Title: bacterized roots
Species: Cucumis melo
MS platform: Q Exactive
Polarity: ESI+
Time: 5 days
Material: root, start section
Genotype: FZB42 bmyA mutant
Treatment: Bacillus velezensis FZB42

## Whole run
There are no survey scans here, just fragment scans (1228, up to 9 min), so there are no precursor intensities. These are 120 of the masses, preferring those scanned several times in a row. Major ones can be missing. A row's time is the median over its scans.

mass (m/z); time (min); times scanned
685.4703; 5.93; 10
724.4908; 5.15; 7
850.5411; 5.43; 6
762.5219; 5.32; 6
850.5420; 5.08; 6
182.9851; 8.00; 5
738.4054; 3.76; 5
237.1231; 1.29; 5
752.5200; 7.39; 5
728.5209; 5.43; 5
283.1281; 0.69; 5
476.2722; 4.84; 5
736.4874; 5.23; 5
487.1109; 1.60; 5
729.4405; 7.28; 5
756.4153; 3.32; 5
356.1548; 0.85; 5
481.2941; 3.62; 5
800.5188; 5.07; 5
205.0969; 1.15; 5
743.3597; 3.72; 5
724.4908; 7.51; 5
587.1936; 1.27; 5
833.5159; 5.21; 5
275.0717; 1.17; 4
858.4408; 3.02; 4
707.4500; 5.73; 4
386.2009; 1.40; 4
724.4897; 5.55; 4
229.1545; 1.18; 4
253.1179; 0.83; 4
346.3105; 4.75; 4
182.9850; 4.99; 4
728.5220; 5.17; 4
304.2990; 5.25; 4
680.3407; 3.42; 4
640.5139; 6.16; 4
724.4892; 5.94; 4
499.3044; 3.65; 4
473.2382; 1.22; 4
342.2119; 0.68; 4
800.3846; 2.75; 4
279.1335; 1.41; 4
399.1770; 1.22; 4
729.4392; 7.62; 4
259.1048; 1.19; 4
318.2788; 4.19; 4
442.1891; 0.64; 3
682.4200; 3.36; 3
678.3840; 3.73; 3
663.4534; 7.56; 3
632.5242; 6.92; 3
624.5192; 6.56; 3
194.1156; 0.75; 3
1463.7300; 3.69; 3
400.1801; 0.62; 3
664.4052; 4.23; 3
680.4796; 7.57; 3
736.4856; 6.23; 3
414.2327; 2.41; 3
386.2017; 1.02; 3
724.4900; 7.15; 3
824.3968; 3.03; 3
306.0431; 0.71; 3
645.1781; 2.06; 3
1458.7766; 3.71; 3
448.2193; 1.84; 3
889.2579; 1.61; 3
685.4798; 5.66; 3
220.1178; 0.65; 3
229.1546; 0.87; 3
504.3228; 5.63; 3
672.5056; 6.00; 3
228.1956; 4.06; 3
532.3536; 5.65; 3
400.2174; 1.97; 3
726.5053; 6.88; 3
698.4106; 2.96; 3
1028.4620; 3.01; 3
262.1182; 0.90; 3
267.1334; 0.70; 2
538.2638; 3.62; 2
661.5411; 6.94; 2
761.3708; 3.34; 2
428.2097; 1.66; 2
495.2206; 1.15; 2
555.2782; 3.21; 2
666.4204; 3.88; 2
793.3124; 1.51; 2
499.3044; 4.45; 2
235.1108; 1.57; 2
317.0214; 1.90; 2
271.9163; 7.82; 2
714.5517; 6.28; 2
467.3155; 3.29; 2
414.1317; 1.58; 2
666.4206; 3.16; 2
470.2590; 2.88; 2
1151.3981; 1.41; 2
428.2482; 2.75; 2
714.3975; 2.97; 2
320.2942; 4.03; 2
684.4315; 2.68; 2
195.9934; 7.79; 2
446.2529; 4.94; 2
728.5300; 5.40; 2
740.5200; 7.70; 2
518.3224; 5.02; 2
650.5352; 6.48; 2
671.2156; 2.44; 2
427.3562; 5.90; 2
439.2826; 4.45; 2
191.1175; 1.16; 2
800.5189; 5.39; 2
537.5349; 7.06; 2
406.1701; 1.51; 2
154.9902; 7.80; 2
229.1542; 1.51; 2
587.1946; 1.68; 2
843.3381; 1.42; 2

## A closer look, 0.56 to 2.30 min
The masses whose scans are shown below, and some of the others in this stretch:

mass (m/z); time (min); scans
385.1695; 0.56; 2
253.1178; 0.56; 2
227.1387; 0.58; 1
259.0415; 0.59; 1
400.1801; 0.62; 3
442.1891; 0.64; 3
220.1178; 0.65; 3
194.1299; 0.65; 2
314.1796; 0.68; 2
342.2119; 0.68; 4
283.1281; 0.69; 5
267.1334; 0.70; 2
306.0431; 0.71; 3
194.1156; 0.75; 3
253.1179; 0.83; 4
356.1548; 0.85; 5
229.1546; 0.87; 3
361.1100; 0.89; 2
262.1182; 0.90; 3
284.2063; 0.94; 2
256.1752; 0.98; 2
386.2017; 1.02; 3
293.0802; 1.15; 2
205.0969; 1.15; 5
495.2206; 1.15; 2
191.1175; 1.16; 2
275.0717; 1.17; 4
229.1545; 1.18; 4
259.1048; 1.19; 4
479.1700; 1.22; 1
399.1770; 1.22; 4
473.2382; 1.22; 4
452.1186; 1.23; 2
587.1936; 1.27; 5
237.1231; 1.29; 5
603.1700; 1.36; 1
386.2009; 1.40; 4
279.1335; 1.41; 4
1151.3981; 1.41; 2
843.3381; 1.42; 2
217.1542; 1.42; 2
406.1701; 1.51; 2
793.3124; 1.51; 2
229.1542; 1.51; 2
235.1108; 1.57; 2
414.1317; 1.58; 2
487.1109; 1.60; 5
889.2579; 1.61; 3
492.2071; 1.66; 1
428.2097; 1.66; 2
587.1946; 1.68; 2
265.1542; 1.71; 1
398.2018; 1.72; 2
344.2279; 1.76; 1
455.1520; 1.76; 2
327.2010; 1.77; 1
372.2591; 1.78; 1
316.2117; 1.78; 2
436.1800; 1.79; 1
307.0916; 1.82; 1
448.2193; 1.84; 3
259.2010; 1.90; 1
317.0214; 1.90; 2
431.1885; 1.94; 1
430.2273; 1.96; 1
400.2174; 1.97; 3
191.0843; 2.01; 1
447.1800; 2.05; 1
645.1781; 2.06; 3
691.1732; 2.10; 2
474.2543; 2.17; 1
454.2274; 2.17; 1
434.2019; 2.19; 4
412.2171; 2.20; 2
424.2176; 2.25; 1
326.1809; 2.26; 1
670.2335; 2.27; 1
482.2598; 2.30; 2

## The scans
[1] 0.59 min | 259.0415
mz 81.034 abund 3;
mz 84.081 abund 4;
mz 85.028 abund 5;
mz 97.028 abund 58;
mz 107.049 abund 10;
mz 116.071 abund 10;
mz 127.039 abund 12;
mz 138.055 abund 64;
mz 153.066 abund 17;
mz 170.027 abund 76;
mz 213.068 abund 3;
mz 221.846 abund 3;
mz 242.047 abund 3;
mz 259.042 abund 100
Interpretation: Tentative composition C8H12NaO8+. Another ion of the same compound would help confirm this.

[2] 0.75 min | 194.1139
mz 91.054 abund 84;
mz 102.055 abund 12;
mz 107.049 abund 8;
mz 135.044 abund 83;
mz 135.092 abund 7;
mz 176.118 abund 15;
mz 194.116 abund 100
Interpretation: By mass alone: 102.055 C4H8NO2+.

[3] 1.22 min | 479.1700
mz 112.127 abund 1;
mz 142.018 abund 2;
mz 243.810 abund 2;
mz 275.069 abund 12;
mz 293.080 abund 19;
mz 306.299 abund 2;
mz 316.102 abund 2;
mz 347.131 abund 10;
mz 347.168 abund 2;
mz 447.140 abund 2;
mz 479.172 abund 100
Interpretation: Unknown.

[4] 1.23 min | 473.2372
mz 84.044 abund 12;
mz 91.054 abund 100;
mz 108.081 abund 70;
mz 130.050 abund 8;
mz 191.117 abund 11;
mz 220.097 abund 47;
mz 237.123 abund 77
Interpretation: Composition C24H33N4O6+; not identified further. Confidence 0.99. Likely class: Carboxylic acids and derivatives.
Annotated peaks:
- 84.044: C4H6NO+
- 91.054: C7H7+
- 108.081: C7H10N+
- 130.050: C5H8NO3+
- 191.117: C11H15N2O+
- 220.097: C12H14NO3+
- 237.123: C12H17N2O3+

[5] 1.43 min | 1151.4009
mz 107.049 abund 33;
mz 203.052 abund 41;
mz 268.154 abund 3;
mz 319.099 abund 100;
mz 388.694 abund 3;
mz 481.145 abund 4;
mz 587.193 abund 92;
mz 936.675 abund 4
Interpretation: Composition C48H72NaO30+; not identified further. Confidence 0.95.
Annotated peaks:
- 107.049: C7H7O+
- 203.052: C6H12NaO6+
- 319.099: C11H20NaO9+
- 481.145: C24H26NaO9+

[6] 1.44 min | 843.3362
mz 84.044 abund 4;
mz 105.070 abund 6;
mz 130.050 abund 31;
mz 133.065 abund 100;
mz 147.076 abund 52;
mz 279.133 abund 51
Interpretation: By mass alone: 147.076 C5H11N2O3+, 130.050 C5H8NO3+, 105.070 C8H9+.

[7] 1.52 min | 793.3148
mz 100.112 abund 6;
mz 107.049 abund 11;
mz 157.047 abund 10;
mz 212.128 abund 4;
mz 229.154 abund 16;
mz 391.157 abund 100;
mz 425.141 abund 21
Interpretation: By mass alone: 107.049 C7H7O+, 100.112 C6H14N+.

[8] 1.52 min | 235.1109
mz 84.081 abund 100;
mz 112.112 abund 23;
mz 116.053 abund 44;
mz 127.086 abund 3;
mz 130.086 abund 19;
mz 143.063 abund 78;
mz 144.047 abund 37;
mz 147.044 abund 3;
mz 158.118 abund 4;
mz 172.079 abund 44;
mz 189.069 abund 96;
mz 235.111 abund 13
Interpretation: Tentative composition C9H19N2O3S+. Confidence 0.65. Likely class: Carboxylic acids and derivatives.
Annotated peaks:
- 84.081: C5H10N+
- 112.112: C7H14N+
- 116.053: C5H10NS+
- 130.086: C6H12NO2+
- 143.063: C6H11N2S+ (loss of C3H8O3)
- 144.047: C6H10NOS+ (loss of C3H9NO2)
- 172.079: C8H14NOS+ (loss of CH5NO2)
- 189.069: C7H13N2O2S+ (loss of C2H6O)
- 235.111: precursor

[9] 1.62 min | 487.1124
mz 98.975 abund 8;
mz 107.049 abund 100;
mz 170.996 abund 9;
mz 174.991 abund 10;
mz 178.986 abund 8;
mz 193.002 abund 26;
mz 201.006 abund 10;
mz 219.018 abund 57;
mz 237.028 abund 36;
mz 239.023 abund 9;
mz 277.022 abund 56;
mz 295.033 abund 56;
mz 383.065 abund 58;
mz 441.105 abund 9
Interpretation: Formula candidates: C18H23N4O10S+ 0.41. By mass alone: 107.049 C7H7O+.

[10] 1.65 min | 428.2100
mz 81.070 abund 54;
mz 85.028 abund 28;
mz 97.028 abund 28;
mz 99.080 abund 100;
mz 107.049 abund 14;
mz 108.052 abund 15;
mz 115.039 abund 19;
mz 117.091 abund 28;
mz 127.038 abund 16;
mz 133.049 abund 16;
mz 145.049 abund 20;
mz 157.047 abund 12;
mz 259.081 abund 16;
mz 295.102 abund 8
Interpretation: By mass alone: 117.091 C6H13O2+, 115.039 C5H7O3+, 107.049 C7H7O+, 99.080 C6H11O+, 97.028 C5H5O2+, 85.028 C4H5O2+, 81.070 C6H9+.

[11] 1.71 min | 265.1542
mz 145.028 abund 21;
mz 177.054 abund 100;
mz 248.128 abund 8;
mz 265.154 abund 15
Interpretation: C14H20N2O3, seen as [M+H]+; assigned to Feruloylputrescine, COc1cc(C=CC(=O)NCCCCN)ccc1O. Confidence 0.99.
Annotated peaks:
- 145.028: C9H5O2+
- 177.054: C10H9O3+ feruloyl acylium
- 248.128: C14H18NO3+ (loss of NH3)
- 265.154: precursor
Ranked candidates for C14H20N2O3 [M+H]+:
- Feruloylputrescine, COc1cc(C=CC(=O)NCCCCN)ccc1O, p=0.99
- something else, p=0.01

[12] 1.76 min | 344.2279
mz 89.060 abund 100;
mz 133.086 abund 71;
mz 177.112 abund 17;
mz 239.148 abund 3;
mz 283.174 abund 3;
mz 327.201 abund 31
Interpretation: C14H30O8, seen as [M+NH4]+; assigned to heptaethylene glycol, OCCOCCOCCOCCOCCOCCOCCO. Confidence 0.96.
Annotated peaks:
- 89.060: C4H9O2+
- 133.086: C6H13O3+
- 177.112: C8H17O4+
- 327.201: C14H31O8+ (loss of NH3)
Ranked candidates for C14H30O8 [M+NH4]+:
- heptaethylene glycol, OCCOCCOCCOCCOCCOCCOCCO, p=0.96
- something else, p=0.04

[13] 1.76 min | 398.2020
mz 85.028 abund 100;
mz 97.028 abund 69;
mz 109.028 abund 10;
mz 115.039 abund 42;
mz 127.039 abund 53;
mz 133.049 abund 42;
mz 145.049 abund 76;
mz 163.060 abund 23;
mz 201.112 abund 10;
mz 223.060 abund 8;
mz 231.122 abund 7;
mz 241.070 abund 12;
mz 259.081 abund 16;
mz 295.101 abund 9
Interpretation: Tentatively C=C(C)CCOC1OC(COC2OCC(O)C(O)C2O)C(O)C(O)C1O or a related isomer (C16H28O10, [M+NH4]+). Confidence 0.52.
Annotated peaks:
- 85.028: C4H5O2+
- 97.028: C5H5O2+
- 109.028: C6H5O2+
- 115.039: C5H7O3+
- 127.039: C6H7O3+
- 133.049: C5H9O4+
- 145.049: C6H9O4+
- 163.060: C6H11O5+
- 201.112: C10H17O4+
- 231.122: C11H19O5+
- 295.101: C11H19O9+
Ranked candidates for C16H28O10 [M+NH4]+:
- C=C(C)CCOC1OC(COC2OCC(O)C(O)C2O)C(O)C(O)C1O, p=0.08
- C=C(C)CCOC1OC(COC2OC(CO)C(O)C2O)C(O)C(O)C1O, p=0.05
- CCC=CCOC1OC(COC2OCC(O)C(O)C2O)C(O)C(O)C1O, p=0.05
- something else, p=0.82

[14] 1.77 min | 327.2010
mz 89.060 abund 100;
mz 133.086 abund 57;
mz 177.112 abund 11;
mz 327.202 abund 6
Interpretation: Elutes with scan 12, and together they fit one molecule, C14H30O8, as [M+NH4]+ there and [M+H]+ here. That would make the ion C14H31O8+.
Annotated peaks:
- 89.060: C4H9O2+
- 133.086: C6H13O3+
- 177.112: C8H17O4+
- 327.202: precursor

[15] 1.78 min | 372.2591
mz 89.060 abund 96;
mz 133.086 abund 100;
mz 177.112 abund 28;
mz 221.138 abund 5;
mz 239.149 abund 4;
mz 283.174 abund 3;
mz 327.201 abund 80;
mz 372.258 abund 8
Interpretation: C16H38NO8+; most likely C16H34O8 as [M+NH4]+. No structure assigned. Confidence 0.95.
Annotated peaks:
- 89.060: C4H9O2+
- 133.086: C6H13O3+
- 177.112: C8H17O4+
- 327.201: C14H31O8+ (loss of C2H7N)
- 372.258: precursor
Ranked candidates for C16H34O8 [M+NH4]+:
- CCOCCOCCOCCOCCOCCOCCOCCO, p=0.20
- something else, p=0.80

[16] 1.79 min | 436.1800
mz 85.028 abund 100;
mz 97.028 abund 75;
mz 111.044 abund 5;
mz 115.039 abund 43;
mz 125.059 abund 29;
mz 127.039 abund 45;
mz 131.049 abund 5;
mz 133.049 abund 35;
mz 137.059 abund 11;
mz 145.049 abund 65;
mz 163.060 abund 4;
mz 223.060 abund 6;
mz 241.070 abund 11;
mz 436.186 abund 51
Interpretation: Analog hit: Palatinose | OCC1OC(OCC2OC(O)(CO)C(O)C2O)C(O)C(O)C1O | [M+NH4]+ | delta +76.0313 | +C6H4. (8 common, 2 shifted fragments) Likely C18H26O11, observed as [M+NH4]+. Treat the relationship as a lead only.
Annotated peaks:
- 85.028: C4H5O2+
- 97.028: C5H5O2+
- 115.039: C5H7O3+
- 127.039: C6H7O3+
- 131.049: C9H7O+
- 137.059: C8H9O2+
- 145.049: C6H9O4+
- 163.060: C6H11O5+

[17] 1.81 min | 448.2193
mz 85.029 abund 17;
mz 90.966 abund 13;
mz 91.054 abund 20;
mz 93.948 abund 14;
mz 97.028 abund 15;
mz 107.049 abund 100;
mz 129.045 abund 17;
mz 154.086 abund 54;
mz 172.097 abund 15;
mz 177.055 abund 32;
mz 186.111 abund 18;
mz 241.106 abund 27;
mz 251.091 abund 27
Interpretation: Formula candidates: C21H30N5O6+ 0.15. By mass alone: 172.097 C8H14NO3+, 129.045 C8H5N2+, 107.049 C7H7O+, 97.028 C5H5O2+, 91.054 C7H7+, 85.029 C4H5O2+.

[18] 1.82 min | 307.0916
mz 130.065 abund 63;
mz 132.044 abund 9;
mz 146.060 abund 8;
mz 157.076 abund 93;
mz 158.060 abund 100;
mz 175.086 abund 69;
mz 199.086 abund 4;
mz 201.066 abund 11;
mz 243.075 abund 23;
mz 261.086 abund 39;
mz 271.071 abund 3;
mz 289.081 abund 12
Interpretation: C14H15N2O6+; most likely C14H14N2O6 as [M+H]+. No structure assigned. Confidence 0.98.
Annotated peaks:
- 130.065: C9H8N+
- 132.044: C8H6NO+
- 146.060: C9H8NO+
- 157.076: C10H9N2+
- 158.060: C10H8NO+
- 175.086: C10H11N2O+
- 201.066: C11H9N2O2+
- 243.075: C13H11N2O3+ (loss of CH2O2 + H2O)
- 261.086: C13H13N2O4+ (loss of CH2O2)
- 289.081: C14H13N2O5+ (loss of H2O)

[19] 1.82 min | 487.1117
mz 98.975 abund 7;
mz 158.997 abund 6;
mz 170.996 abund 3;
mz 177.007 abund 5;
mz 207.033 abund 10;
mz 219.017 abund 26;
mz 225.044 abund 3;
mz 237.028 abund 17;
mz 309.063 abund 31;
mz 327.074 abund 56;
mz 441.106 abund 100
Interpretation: Reads as metal adduct ion. Confidence 0.55.

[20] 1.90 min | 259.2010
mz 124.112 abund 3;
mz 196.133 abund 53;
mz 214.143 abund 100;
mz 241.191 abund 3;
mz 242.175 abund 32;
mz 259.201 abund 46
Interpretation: Composition C13H27N2O3+; not identified further. Confidence 0.99.
Annotated peaks:
- 196.133: C11H18NO2+
- 214.143: C11H20NO3+ (loss of C2H7N)
- 242.175: C13H24NO3+ (loss of NH3)
- 259.201: precursor

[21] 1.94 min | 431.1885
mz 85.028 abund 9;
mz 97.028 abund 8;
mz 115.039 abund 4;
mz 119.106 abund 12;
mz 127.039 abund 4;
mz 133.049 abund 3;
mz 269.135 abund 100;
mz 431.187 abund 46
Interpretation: Precursor loses C6H10O5 to 269.135. By mass alone: 119.106 C6H15O2+, 97.028 C5H5O2+, 85.028 C4H5O2+.

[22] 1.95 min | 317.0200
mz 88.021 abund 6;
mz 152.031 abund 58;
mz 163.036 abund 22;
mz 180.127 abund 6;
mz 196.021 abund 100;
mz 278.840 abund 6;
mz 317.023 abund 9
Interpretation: Formula candidates: C12H10N2NaO5S+ 0.11.

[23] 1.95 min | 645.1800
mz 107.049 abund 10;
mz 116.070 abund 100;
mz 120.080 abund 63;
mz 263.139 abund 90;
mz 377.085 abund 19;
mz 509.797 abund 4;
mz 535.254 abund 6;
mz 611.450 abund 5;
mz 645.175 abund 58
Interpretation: By mass alone: 120.080 C8H10N+, 116.070 C5H10NO2+.

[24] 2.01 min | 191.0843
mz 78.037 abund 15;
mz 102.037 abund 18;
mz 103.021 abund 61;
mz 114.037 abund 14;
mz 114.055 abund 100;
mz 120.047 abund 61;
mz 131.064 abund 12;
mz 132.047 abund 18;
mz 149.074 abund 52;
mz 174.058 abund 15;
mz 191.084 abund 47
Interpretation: Composition C7H15N2O2S+; not identified further. Confidence 1.00.
Annotated peaks:
- 78.037: C2H8NS+
- 102.037: C4H8NS+ (loss of C3H7NO2)
- 103.021: C4H7OS+ (loss of C3H8N2O)
- 114.037: C5H8NS+ (loss of C2H7NO2)
- 114.055: C5H8NO2+ (loss of C2H7NS)
- 120.047: C4H10NOS+ (loss of C3H5NO)
- 131.064: C5H11N2S+ (loss of C2H4O2)
- 132.047: C5H10NOS+ (loss of C2H5NO)
- 149.074: C5H13N2OS+ (loss of C2H2O)
- 174.058: C7H12NO2S+ (loss of NH3)
- 191.084: precursor

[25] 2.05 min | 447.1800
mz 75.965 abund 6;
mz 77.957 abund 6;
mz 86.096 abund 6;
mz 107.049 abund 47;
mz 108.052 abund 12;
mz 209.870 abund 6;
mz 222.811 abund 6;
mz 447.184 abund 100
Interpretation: By mass alone: 107.049 C7H7O+, 86.096 C5H12N+.

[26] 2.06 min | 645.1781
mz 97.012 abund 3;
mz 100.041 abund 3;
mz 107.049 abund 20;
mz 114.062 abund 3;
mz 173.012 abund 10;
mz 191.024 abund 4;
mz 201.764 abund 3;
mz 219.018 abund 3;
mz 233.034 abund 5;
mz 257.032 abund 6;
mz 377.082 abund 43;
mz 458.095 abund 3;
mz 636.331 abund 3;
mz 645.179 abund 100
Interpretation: Tentative composition C29H34NaO15+. Confidence 0.60.
Annotated peaks:
- 107.049: C7H7O+
- 377.082: C16H18NaO9+
- 645.179: precursor

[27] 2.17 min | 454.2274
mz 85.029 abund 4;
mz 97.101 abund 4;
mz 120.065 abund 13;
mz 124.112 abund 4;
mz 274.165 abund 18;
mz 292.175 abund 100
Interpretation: Composition C19H36NO11+; not identified further. Confidence 0.93.
Annotated peaks:
- 97.101: C7H13+
- 120.065: C4H10NO3+
- 274.165: C13H24NO5+
- 292.175: C13H26NO6+

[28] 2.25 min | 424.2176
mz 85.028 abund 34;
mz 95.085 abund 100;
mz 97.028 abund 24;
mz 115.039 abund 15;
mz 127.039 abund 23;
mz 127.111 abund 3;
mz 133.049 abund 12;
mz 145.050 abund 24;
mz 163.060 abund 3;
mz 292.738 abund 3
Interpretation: C18H34NO10+; most likely C18H30O10 as [M+NH4]+. No structure assigned. Confidence 0.96.
Annotated peaks:
- 85.028: C4H5O2+
- 95.085: C7H11+
- 97.028: C5H5O2+
- 115.039: C5H7O3+
- 127.039: C6H7O3+
- 133.049: C5H9O4+
- 145.050: C6H9O4+

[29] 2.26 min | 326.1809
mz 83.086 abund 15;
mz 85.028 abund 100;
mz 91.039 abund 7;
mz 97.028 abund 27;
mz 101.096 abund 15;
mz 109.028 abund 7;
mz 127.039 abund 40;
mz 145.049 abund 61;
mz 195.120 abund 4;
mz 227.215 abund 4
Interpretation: C13H28NO8+; most likely C13H24O8 as [M+NH4]+. No structure assigned. Confidence 0.98.
Annotated peaks:
- 83.086: C6H11+
- 85.028: C4H5O2+
- 91.039: C3H7O3+
- 97.028: C5H5O2+
- 101.096: C6H13O+
- 109.028: C6H5O2+
- 127.039: C6H7O3+
- 145.049: C6H9O4+

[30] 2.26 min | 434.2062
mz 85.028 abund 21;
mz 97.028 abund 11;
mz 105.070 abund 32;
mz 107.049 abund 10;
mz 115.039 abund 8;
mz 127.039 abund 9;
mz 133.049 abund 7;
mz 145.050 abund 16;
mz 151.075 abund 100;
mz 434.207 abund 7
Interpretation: By mass alone: 127.039 C6H7O3+, 115.039 C5H7O3+, 105.070 C8H9+, 97.028 C5H5O2+, 85.028 C4H5O2+.

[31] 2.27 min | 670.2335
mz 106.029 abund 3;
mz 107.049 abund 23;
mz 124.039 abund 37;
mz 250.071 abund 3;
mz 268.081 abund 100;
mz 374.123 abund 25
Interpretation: Tentative composition C30H40NO16+. Confidence 0.50.
Annotated peaks:
- 107.049: C7H7O+
- 124.039: C6H6NO2+
- 268.081: C12H14NO6+
- 374.123: C19H20NO7+

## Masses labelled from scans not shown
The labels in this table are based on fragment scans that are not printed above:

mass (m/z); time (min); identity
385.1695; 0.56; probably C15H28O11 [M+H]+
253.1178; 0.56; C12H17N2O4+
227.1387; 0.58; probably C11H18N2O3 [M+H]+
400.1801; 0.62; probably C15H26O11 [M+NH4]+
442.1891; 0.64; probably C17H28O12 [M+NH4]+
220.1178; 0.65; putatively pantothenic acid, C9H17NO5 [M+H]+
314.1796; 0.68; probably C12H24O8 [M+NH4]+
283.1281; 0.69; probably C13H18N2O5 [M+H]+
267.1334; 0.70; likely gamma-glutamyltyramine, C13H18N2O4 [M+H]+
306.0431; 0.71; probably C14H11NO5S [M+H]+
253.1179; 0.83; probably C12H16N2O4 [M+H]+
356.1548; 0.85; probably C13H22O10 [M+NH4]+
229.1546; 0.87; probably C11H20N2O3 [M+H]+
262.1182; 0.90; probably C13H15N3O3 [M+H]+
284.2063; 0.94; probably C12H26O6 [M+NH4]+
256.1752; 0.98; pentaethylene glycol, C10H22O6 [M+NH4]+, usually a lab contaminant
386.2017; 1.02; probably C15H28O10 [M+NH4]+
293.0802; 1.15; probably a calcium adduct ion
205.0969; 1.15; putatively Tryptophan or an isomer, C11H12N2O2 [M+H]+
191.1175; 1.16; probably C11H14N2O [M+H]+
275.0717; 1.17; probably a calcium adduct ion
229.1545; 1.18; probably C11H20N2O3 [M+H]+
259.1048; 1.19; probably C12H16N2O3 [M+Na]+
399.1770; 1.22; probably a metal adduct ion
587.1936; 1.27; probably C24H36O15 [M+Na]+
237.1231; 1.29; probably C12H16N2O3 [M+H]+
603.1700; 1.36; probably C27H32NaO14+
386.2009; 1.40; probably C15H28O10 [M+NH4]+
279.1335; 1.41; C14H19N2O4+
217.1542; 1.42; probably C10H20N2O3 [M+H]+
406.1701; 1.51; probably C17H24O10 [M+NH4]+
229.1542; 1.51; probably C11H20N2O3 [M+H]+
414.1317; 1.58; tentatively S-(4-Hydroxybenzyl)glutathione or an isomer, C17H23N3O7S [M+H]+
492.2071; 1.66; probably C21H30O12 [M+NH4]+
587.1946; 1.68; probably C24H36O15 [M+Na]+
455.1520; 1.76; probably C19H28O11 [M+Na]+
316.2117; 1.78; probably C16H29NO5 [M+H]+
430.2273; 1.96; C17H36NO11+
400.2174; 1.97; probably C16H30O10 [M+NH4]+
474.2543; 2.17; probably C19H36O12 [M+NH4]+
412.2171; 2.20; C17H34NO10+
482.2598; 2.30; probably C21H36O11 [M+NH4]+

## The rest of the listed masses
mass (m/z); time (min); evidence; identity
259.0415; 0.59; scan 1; tentatively C8H12NaO8+
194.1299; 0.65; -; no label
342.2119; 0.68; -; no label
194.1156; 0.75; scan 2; no label
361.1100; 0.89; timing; probably [M+Na]+ of the molecule that gives 356.1548 (C13H22O10)
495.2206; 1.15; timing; probably [2M+Na]+ of the molecule that gives 259.1048 (C12H16N2O3)
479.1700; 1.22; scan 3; no label
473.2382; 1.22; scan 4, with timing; probably [2M+H]+ of the molecule that gives 237.1231 (C12H16N2O3)
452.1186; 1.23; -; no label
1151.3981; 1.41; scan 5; C48H72NaO30+
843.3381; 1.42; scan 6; no label
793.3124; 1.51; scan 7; no label
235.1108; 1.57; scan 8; tentatively C9H19N2O3S+
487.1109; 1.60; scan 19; probably a metal adduct ion
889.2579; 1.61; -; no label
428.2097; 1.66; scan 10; no label
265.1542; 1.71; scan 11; Feruloylputrescine, C14H20N2O3 [M+H]+
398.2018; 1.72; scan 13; tentatively C=C(C)CCOC1OC(COC2OCC(O)C(O)C2O)C(O)C(O)C1O or an isomer, C16H28O10 [M+NH4]+
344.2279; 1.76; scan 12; heptaethylene glycol, C14H30O8 [M+NH4]+, usually a lab contaminant
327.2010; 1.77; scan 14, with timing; probably [M+H]+ of the molecule that gives 344.2279 (heptaethylene glycol), usually a lab contaminant
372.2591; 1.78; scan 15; probably C16H34O8 [M+NH4]+
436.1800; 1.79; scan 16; probably C18H26O11 [M+NH4]+
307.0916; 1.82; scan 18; probably C14H14N2O6 [M+H]+
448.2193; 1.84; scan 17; no label
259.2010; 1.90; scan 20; C13H27N2O3+
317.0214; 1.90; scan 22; no label
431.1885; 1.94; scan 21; no label
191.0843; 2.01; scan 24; C7H15N2O2S+
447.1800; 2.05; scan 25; no label
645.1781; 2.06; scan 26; tentatively C29H34NaO15+
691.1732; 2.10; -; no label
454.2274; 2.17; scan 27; C19H36NO11+
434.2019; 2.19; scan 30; no label
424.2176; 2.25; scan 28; probably C18H30O10 [M+NH4]+
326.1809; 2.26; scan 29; probably C13H24O8 [M+NH4]+
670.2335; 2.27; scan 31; tentatively C30H40NO16+

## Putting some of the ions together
- At 0.85 min, 2 masses probably come from one molecule, C13H22O10: 356.1548 [M+NH4]+ and 361.1100 [M+Na]+.
- At 1.19 min, 2 masses probably come from one molecule, C12H16N2O3: 259.1048 [M+Na]+ and 495.2206 [2M+Na]+.
- At 1.29 min, 2 masses probably come from one molecule, C12H16N2O3: 237.1231 [M+H]+ and 473.2382 [2M+H]+.
- At 1.76 min, 2 masses probably come from one molecule, heptaethylene glycol (C14H30O8), usually a lab contaminant: 344.2279 [M+NH4]+ and 327.2010 [M+H]+.